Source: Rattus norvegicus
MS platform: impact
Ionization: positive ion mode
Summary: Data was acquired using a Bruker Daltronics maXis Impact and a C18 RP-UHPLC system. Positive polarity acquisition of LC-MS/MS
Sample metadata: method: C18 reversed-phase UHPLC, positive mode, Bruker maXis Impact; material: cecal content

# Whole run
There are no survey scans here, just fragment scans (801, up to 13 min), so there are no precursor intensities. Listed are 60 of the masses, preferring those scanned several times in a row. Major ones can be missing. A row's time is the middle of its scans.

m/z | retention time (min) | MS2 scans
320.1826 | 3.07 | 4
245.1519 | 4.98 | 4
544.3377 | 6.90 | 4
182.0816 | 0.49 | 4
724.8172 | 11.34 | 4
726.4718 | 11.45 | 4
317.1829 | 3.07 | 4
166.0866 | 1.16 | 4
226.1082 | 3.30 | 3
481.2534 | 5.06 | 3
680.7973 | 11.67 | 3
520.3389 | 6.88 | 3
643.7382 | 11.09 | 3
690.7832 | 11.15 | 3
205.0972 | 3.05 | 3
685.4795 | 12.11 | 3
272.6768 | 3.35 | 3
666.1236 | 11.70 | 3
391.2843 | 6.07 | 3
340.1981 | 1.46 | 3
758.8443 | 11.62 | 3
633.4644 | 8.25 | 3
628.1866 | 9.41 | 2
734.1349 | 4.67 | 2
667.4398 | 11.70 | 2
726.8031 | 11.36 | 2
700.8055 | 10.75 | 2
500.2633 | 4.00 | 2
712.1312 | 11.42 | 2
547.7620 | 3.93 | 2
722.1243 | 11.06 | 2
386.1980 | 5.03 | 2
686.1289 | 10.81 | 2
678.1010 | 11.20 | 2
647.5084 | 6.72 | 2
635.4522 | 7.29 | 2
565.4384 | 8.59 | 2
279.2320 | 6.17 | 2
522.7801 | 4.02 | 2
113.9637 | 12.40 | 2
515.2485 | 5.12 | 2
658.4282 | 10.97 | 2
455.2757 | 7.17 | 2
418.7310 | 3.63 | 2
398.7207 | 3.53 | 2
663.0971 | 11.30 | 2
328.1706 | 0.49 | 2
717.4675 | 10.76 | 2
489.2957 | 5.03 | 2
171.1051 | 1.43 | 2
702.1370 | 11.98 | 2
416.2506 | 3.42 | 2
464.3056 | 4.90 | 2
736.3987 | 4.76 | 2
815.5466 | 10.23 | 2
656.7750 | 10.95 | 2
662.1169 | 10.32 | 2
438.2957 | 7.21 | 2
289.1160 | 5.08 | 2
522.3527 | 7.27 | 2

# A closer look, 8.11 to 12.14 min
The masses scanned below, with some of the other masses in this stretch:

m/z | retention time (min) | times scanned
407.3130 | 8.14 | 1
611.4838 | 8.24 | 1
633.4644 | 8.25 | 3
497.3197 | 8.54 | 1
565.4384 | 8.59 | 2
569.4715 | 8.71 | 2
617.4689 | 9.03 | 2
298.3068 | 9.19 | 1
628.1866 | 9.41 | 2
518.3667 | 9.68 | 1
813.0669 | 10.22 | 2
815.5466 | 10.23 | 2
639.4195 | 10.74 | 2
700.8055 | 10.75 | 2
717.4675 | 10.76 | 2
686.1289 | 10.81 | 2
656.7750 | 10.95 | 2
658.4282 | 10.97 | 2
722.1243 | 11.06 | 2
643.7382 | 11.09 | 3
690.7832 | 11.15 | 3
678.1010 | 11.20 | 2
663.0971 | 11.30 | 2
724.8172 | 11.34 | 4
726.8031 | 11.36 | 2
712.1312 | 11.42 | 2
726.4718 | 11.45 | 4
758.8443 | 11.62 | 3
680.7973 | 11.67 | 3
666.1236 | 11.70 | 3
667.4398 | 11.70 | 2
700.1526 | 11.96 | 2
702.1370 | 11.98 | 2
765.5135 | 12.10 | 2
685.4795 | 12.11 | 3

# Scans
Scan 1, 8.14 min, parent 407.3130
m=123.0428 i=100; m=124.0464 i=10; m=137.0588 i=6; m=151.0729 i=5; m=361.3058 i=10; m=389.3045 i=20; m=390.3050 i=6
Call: Likely formula C25H42O4 ([M+H]+, ion C25H43O4+).
Peaks:
- 123.0428 C7H7O2+
- 137.0588 C8H9O2+
- 361.3058 C24H41O2+ loss of CH2O2
- 389.3045 C25H41O3+ loss of H2O

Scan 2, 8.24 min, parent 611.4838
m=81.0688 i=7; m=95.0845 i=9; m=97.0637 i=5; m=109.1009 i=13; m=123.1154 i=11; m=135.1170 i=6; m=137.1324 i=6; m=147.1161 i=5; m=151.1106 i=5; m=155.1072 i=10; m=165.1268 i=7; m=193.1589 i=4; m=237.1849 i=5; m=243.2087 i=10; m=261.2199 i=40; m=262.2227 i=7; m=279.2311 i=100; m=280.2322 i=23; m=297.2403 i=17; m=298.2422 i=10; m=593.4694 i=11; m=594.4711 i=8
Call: Tentative composition C36H67O7+. This ion alone may not settle the call.
Peaks:
- 81.0688 C6H9+
- 95.0845 C7H11+
- 97.0637 C6H9O+
- 109.1009 C8H13+
- 123.1154 C9H15+
- 135.1170 C10H15+
- 137.1324 C10H17+
- 147.1161 C11H15+
- 151.1106 C10H15O+
- 155.1072 C9H15O2+
- 165.1268 C11H17O+
- 193.1589 C13H21O+
- 237.1849 C15H25O2+
- 243.2087 C18H27+
- 261.2199 C18H29O+
- 279.2311 C18H31O2+
- 297.2403 C18H33O3+

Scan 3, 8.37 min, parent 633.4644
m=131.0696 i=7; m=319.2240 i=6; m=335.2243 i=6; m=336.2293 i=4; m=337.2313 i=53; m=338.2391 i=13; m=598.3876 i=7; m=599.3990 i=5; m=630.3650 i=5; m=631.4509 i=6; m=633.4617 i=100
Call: Tentative composition C36H66NaO7+. A better scan would help confirm this.
Peaks:
- 131.0696 C6H11O3+
- 335.2243 C20H31O4+
- 337.2313 C18H34NaO4+
- 633.4617 precursor

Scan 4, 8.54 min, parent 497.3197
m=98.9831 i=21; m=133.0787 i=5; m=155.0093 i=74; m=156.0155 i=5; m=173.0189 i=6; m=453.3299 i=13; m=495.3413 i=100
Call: Tentative composition C24H50O8P+. A better scan would help confirm this.
Peaks:
- 98.9831 H4O4P+
- 155.0093 C3H8O5P+
- 173.0189 C3H10O6P+
- 453.3299 C23H50O6P+ loss of CO2

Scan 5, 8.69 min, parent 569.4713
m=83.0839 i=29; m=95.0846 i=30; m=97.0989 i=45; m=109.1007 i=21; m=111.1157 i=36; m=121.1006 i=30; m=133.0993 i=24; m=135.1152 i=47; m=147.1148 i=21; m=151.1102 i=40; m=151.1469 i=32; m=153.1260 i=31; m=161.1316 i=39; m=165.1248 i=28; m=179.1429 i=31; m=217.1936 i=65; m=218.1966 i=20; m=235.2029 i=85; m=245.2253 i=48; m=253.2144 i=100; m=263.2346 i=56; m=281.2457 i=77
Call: Tentative composition C34H65O6+. This ion alone may not settle the call.
Peaks:
- 83.0839 C6H11+
- 95.0846 C7H11+
- 109.1007 C8H13+
- 111.1157 C8H15+
- 121.1006 C9H13+
- 133.0993 C10H13+
- 135.1152 C10H15+
- 147.1148 C11H15+
- 151.1102 C10H15O+
- 151.1469 C11H19+
- 153.1260 C10H17O+
- 161.1316 C12H17+
- 179.1429 C12H19O+
- 217.1936 C16H25+
- 235.2029 C16H27O+
- 245.2253 C18H29+
- 253.2144 C16H29O2+
- 263.2346 C18H31O+
- 281.2457 C18H33O2+

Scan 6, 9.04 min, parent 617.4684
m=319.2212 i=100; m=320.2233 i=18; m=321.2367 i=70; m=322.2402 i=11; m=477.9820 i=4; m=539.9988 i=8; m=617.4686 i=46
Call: Likely formula C36H66O6 ([M+Na]+, ion C36H66NaO6+).
Peaks:
- 319.2212 C18H32NaO3+
- 321.2367 C18H34NaO3+
- 617.4686 precursor

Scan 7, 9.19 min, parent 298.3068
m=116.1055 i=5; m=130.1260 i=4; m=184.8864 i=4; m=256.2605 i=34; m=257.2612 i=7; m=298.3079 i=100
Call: Likely formula C19H39NO ([M+H]+, ion C19H40NO+).
Peaks:
- 116.1055 C6H14NO+
- 256.2605 C16H34NO+ loss of C3H6
- 298.3079 precursor

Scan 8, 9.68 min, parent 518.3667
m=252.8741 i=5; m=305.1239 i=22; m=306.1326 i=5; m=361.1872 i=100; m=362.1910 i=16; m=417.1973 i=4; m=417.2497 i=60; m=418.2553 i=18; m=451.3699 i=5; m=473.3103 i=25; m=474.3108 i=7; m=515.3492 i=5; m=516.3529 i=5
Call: Mass differences fit C2H7N to 473.3103. Ranked ion formulas (unconfirmed): C27H52NO8+, score 0.30.

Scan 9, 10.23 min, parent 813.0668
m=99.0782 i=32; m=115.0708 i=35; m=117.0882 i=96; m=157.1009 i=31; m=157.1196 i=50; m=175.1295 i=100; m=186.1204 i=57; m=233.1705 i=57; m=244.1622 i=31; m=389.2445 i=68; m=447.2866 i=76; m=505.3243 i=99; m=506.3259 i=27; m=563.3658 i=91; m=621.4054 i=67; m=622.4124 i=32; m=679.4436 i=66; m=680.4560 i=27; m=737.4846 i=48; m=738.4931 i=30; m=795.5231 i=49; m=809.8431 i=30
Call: Not annotated.

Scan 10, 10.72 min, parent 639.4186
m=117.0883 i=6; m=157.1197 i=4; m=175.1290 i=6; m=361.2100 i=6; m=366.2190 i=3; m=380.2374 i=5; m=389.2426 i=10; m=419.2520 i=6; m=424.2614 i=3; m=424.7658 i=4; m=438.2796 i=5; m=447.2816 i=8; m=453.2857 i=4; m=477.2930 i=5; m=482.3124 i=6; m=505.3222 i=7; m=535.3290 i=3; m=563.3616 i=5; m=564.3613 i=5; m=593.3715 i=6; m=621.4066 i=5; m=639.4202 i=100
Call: Mass differences fit H2O to 621.4066, C2H6O to 593.3715.

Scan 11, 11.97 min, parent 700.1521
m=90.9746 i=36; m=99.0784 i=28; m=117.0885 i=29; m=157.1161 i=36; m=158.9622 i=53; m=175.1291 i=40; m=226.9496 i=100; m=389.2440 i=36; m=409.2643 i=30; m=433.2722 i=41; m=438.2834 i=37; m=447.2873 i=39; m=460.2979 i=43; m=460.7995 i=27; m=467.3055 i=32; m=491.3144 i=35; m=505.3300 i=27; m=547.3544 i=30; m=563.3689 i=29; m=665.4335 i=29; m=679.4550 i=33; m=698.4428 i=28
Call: No annotation.

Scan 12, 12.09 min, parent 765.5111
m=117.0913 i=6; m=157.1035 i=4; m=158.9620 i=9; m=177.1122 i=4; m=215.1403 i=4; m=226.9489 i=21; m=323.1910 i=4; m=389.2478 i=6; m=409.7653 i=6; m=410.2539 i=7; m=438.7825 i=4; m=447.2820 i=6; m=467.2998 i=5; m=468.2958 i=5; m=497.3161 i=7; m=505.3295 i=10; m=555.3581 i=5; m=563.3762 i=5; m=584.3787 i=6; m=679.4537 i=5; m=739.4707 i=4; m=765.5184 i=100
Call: Not annotated.

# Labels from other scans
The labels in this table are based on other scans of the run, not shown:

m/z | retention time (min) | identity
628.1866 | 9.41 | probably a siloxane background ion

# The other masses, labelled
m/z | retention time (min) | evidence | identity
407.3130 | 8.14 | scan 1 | probably C25H42O4 [M+H]+
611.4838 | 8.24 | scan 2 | tentatively C36H67O7+
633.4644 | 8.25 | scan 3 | tentatively C36H66NaO7+
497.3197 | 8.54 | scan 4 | tentatively C24H50O8P+
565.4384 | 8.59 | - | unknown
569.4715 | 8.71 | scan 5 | tentatively C34H65O6+
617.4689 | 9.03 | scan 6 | probably C36H66O6 [M+Na]+
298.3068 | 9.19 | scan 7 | probably C19H39NO [M+H]+
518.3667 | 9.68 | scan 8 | unknown
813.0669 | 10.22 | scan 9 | unknown
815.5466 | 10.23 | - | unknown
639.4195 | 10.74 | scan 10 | unknown
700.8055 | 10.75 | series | probably a PEG-type polymer or detergent, one of a series with steps of C2H4O
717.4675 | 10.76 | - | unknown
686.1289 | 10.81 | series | probably a PEG-type polymer or detergent, one of a series with steps of C2H4O
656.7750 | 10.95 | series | probably a PEG-type polymer or detergent, one of a series with steps of C2H4O
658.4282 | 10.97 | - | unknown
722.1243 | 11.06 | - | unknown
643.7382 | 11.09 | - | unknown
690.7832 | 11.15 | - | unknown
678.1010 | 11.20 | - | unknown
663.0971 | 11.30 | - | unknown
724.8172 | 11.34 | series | probably a PEG-type polymer or detergent, one of a series with steps of C2H4O
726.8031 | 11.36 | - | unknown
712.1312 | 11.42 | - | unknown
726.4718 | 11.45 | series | probably a PEG-type polymer or detergent, one of a series with steps of C2H4O
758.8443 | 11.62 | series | probably a PEG-type polymer or detergent, one of a series with steps of C2H4O
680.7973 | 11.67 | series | probably a PEG-type polymer or detergent, one of a series with steps of C2H4O
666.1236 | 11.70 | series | probably a PEG-type polymer or detergent, one of a series with steps of C2H4O
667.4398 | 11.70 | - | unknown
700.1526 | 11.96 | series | probably a PEG-type polymer or detergent, one of a series with steps of C2H4O
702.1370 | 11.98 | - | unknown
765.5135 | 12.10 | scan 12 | unknown
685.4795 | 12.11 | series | probably a PEG-type polymer or detergent, one of a series with steps of C2H4O